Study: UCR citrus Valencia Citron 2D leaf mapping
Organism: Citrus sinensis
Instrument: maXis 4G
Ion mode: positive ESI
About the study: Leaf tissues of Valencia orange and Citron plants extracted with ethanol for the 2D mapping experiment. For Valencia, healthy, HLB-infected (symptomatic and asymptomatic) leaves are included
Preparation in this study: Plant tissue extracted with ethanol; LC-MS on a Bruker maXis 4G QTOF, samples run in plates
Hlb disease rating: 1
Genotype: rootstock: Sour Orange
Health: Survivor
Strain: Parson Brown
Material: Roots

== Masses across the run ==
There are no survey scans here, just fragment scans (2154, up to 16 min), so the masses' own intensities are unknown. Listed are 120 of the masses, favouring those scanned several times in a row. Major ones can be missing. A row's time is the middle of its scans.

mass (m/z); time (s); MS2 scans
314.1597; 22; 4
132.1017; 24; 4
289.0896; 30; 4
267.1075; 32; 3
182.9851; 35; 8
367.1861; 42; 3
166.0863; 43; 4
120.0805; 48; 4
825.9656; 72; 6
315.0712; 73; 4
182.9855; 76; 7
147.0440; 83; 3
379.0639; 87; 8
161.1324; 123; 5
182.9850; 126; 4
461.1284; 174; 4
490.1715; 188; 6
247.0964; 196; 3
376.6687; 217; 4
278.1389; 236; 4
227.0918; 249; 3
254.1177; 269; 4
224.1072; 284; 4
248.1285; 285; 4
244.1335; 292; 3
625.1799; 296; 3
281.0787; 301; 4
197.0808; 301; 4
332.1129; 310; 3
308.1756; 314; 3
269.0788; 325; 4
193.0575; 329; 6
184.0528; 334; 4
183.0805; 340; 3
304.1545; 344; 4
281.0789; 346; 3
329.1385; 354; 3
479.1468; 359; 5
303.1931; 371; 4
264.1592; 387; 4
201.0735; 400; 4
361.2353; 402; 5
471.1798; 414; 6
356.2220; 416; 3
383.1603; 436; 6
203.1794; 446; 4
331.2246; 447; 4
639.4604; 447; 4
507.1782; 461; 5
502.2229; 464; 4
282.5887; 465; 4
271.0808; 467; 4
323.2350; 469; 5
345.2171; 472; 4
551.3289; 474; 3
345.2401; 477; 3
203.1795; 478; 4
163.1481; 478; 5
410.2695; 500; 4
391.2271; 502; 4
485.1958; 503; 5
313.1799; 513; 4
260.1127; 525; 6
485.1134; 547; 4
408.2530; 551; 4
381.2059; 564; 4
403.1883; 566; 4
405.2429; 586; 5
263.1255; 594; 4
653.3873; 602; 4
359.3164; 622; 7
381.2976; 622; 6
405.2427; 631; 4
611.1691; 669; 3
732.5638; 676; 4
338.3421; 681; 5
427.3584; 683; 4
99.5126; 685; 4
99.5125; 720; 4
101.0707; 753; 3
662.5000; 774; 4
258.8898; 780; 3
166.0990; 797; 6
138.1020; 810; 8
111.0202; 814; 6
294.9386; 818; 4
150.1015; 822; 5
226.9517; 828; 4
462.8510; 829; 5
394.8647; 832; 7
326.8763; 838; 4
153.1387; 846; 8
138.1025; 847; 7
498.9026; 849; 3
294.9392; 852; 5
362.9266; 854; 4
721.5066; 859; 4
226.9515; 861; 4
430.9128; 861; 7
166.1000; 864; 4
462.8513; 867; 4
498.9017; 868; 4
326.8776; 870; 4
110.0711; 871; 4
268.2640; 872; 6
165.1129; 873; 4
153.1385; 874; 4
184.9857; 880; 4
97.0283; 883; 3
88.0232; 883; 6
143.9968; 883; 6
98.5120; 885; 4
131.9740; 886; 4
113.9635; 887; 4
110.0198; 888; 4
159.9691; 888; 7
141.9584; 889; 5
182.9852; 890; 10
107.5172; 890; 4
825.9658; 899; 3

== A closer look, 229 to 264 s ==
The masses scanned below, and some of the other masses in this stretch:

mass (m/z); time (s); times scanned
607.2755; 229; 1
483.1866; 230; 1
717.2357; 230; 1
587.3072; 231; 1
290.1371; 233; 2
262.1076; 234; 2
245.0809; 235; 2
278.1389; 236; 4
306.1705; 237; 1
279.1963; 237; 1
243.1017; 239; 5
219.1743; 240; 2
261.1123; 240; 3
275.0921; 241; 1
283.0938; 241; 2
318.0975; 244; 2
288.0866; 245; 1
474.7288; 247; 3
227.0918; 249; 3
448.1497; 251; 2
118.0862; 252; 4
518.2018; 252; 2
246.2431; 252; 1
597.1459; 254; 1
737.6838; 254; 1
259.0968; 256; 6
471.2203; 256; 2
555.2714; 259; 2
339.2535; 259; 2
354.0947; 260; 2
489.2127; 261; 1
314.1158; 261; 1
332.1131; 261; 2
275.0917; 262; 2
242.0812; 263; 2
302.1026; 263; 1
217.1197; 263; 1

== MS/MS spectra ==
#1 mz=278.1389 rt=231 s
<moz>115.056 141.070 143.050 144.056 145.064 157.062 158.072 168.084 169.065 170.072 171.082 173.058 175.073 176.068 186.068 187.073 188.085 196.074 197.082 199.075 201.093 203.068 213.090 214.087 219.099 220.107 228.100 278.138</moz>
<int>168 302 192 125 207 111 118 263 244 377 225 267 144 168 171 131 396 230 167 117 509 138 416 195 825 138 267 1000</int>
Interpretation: Ion formula C15H20NO4+; adduct and structure open.
Peaks:
- 278.138 = precursor
- 228.100 = C14H14NO2+
- 219.099 = C13H15O3+
- 214.087 = C13H12NO2+
- 213.090 = C14H13O2+
- 199.075 = C13H11O2+
- 197.082 = C10H13O4+
- 196.074 = C13H10NO+
- 171.082 = C12H11O+
- 169.065 = C12H9O+
- 145.064 = C10H9O+
- 143.050 = C10H7O+
- 141.070 = C11H9+
- 115.056 = C9H7+

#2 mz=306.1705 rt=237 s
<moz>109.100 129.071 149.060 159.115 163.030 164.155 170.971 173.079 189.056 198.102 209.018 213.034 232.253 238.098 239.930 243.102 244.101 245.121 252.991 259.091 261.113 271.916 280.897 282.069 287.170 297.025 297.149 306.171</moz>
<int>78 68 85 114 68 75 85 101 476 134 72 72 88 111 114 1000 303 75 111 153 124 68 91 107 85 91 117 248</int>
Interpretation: Ion formula probably C17H24NO4+.
Peaks:
- 306.171 = precursor
- 261.113 = C15H17O4+
- 243.102 = C15H15O3+
- 189.056 = C11H9O3+
- 149.060 = C9H9O2+
- 129.071 = C10H9+
- 109.100 = C8H13+

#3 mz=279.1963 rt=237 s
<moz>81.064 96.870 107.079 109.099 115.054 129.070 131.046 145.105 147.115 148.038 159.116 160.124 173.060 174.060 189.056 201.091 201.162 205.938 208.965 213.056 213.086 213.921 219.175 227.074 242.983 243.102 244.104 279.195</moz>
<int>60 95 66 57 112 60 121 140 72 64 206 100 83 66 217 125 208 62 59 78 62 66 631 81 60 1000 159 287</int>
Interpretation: Ion formula probably C17H27O3+. Some main peaks are unassigned, so the spectrum may be mixed.

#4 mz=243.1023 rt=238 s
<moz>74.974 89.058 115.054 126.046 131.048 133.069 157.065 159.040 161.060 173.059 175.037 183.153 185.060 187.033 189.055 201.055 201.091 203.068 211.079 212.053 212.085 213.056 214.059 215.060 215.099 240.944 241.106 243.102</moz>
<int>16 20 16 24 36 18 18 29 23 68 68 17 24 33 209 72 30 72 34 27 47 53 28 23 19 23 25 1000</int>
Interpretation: Ion formula C15H15O3+; adduct and structure open.
Peaks:
- 243.102 = precursor
- 213.056 = C13H9O3+
- 201.091 = C13H13O2+
- 201.055 = C12H9O3+
- 189.055 = C11H9O3+
- 185.060 = C12H9O2+
- 173.059 = C11H9O2+
- 161.060 = C10H9O2+
- 157.065 = C11H9O+
- 131.048 = C9H7O+
- 115.054 = C9H7+
Structure candidates for C15H16O4 [M+H-H2O]+, most likely first:
- 0.18 Auraptenol, C=C(C)C(O)Cc1c(OC)ccc2ccc(=O)oc12
- 0.12 Micromarin F, COc1ccc2ccc(=O)oc2c1CC=C(C)CO
- 0.70 something else

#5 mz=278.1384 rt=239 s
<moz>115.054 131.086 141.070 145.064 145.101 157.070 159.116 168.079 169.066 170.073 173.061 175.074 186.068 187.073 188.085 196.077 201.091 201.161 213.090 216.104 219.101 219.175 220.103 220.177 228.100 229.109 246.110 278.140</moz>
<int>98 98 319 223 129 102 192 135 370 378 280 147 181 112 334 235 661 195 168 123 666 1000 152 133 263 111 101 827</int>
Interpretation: Ion formula probably C15H20NO4+. This scan alone may not settle the call.
Peaks:
- 278.140 = precursor
- 219.101 = C13H15O3+
- 213.090 = C14H13O2+
- 201.091 = C13H13O2+
- 196.077 = C13H10NO+
- 175.074 = C11H11O2+
- 173.061 = C11H9O2+
- 168.079 = C12H10N+
- 159.116 = C12H15+
- 145.101 = C11H13+
- 145.064 = C10H9O+
- 141.070 = C11H9+
- 131.086 = C10H11+
- 115.054 = C9H7+

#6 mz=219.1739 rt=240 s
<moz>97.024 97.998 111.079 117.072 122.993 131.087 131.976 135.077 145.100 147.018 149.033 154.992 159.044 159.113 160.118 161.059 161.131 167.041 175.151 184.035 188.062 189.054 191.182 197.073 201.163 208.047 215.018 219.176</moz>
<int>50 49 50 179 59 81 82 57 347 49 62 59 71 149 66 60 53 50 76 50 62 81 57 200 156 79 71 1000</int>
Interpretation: Ion formula C15H23O+; adduct and structure open.

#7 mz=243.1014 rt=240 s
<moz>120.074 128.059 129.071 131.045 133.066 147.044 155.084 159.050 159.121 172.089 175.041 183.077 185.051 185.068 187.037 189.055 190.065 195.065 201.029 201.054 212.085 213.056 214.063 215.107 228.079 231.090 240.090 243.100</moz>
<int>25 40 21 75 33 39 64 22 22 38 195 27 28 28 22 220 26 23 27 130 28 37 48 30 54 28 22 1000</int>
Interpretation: Ion formula C15H15O3+; adduct and structure open.

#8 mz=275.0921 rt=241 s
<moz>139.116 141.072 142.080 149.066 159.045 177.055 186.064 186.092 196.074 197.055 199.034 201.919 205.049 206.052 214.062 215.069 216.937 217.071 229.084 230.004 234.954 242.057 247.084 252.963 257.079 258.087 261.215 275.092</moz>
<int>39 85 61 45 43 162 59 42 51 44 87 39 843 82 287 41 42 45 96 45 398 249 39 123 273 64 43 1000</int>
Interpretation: Likely formula C15H14O5 ([M+H]+, ion C15H15O5+).
Peaks:
- 275.092 = precursor
- 257.079 = C15H13O4+
- 229.084 = C14H13O3+
- 215.069 = C13H11O3+
- 205.049 = C11H9O4+
- 177.055 = C10H9O3+
- 159.045 = C10H7O2+

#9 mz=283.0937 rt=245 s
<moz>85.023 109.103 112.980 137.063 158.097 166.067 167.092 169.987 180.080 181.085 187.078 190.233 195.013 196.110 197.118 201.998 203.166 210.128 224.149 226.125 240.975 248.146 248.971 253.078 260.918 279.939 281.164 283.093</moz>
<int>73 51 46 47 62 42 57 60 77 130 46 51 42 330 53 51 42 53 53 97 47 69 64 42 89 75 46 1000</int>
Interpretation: Ion formula C15H16NaO4+; adduct and structure open. This ion alone may not settle the call.

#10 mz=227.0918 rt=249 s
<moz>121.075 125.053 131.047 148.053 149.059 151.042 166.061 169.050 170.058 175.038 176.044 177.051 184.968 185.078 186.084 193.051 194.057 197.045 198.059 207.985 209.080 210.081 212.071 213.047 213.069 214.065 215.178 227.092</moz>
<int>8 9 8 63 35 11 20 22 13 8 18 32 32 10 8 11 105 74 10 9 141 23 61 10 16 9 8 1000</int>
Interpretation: Likely formula C11H14O5 ([M+H]+, ion C11H15O5+).
Peaks:
- 227.092 = precursor
- 209.080 = C11H13O4+
- 197.045 = C9H9O5+
- 193.051 = C10H9O4+
- 175.038 = C10H7O3+
- 169.050 = C8H9O4+
- 149.059 = C9H9O2+

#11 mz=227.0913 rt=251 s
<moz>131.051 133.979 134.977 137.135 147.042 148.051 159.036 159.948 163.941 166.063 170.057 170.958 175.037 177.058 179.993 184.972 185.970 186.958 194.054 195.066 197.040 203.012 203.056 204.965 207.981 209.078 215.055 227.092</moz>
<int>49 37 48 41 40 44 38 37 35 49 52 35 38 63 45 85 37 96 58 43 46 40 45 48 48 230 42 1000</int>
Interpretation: Ion formula probably C11H15O5+.

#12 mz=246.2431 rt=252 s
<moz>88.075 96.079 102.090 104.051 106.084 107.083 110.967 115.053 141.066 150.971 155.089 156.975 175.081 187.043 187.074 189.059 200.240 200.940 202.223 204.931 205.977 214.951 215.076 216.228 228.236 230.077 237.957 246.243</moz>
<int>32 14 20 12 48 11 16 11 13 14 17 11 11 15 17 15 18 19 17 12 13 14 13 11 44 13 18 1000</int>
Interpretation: Ion formula probably C14H32NO2+.

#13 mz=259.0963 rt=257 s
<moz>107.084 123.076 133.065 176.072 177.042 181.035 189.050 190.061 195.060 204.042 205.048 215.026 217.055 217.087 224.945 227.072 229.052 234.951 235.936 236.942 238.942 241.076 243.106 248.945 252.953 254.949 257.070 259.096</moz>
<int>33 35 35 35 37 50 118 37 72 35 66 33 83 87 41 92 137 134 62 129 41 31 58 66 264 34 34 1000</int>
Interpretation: Ion formula probably C15H15O4+.

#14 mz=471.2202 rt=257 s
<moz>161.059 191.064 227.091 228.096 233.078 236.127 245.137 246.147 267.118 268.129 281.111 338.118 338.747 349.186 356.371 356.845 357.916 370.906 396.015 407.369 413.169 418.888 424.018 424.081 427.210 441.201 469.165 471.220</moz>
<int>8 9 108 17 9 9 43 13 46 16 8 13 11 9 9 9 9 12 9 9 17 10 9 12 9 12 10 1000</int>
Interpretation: Likely formula C21H36O10 ([M+Na]+, ion C21H36NaO10+). This scan alone may not settle the call.
Peaks:
- 471.220 = precursor
- 267.118 = C12H20NaO5+
- 233.078 = C11H14NaO4+
- 161.059 = C10H9O2+

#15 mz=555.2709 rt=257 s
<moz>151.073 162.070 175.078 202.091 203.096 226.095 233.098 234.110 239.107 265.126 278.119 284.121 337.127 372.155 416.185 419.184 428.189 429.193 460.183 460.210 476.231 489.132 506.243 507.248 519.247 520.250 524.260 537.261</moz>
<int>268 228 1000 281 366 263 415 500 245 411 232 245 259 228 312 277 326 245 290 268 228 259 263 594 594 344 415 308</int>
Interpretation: Precursor loses H2O to 537.261, 2 H2O to 519.247. Formula: undetermined. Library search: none.

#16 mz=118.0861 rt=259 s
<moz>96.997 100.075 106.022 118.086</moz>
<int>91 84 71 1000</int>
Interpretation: Ion formula C5H12NO2+; adduct and structure open.

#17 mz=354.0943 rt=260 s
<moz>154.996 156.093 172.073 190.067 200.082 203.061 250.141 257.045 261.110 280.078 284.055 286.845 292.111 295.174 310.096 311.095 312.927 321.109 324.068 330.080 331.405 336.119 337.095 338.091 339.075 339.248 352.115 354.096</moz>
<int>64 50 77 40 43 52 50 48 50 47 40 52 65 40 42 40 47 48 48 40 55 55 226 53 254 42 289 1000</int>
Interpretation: Ion formula C17H17NNaO6+; adduct and structure open. This ion alone may not settle the call.

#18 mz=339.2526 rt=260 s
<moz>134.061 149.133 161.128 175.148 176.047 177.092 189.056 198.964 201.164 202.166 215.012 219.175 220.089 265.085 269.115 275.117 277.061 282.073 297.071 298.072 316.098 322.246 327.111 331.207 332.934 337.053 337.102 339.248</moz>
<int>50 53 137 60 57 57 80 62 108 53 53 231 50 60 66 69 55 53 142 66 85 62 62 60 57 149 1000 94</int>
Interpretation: Ion formula C20H35O4+; adduct and structure open. This scan alone may not settle the call. Some main peaks are unassigned, so the spectrum may be mixed.

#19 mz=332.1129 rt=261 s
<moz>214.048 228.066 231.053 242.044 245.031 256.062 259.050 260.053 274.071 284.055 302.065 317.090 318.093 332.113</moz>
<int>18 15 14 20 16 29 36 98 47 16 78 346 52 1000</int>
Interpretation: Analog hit: buxifoliadine-H | COc1c(O)ccc2c(=O)c3c(O)cc(O)c(OC)c3n(C)c12 | [M+H]+ | delta +14.0157 | +CH2. So [M+H]+ of C17H17NO6. The link is tentative.
Peaks:
- 332.113 = precursor
- 302.065 = C15H12NO6+
- 284.055 = C15H10NO5+
- 274.071 = C14H12NO5+
- 260.053 = C13H10NO5+
- 256.062 = C14H10NO4+
- 242.044 = C13H8NO4+
- 228.066 = C13H10NO3+
- 214.048 = C12H8NO3+

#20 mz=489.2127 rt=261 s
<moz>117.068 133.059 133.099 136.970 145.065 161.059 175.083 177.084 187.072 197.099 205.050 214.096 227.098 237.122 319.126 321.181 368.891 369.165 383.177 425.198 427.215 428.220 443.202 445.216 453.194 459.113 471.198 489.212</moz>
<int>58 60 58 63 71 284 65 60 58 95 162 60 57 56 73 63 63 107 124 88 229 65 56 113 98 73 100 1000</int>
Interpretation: Ion formula probably C26H33O9+.

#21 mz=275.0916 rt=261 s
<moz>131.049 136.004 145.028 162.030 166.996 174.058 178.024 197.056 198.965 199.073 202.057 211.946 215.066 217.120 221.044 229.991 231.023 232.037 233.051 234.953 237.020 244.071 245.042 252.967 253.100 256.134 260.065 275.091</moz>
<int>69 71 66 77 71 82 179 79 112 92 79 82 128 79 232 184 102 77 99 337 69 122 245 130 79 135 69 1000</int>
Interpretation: Ion formula probably C15H15O5+. This scan alone may not settle the call.

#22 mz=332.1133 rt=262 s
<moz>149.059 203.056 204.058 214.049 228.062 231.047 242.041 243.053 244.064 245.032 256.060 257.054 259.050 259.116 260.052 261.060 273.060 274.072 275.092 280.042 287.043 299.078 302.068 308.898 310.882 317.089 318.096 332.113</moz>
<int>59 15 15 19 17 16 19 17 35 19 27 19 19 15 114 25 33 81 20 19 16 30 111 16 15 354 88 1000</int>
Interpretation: Likely formula C17H17NO6 ([M+H]+, ion C17H18NO6+).
Peaks:
- 332.113 = precursor
- 318.096 = C16H16NO6+
- 302.068 = C15H12NO6+
- 275.092 = C15H15O5+
- 274.072 = C14H12NO5+
- 256.060 = C14H10NO4+
- 214.049 = C12H8NO3+
- 203.056 = C8H11O6+
- 149.059 = C9H9O2+

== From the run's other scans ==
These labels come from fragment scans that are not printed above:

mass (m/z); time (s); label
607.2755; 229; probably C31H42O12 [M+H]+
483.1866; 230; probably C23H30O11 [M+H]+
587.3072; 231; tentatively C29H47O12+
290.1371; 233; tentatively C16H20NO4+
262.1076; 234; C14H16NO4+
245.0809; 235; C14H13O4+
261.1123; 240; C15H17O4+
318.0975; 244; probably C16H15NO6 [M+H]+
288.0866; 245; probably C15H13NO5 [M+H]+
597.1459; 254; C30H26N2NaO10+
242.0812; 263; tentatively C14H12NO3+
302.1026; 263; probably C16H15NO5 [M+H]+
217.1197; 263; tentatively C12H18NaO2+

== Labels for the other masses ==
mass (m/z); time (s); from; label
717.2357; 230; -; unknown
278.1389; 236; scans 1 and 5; C15H20NO4+
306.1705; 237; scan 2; tentatively C17H24NO4+
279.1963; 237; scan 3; tentatively C17H27O3+ (the spectrum may be mixed)
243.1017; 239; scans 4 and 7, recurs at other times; C15H15O3+ (perhaps background, or a peak's tail)
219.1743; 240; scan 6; probably C15H23O+
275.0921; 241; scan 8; probably C15H14O5 [M+H]+
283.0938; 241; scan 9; probably C15H16NaO4+
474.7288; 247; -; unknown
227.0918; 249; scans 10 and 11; probably C11H14O5 [M+H]+
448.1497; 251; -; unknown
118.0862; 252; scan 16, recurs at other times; probably C5H12NO2+ (perhaps background, or a peak's tail)
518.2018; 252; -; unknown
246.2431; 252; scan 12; tentatively C14H32NO2+
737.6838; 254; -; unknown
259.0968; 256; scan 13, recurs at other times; tentatively C15H15O4+ (perhaps background, or a peak's tail)
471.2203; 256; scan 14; probably C21H36O10 [M+Na]+
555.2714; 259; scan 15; unknown
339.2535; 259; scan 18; probably C20H35O4+ (the spectrum may be mixed)
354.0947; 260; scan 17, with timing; probably [M+Na]+ of the molecule that gives 332.1131 (C17H17NO6)
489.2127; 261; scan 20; tentatively C26H33O9+
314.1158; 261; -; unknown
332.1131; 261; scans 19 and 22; probably C17H17NO6 [M+H]+
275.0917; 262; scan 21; tentatively C15H15O5+

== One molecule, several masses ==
- At 261 s, 2 masses probably come from one molecule, C17H17NO6: 332.1131 [M+H]+ and 354.0947 [M+Na]+.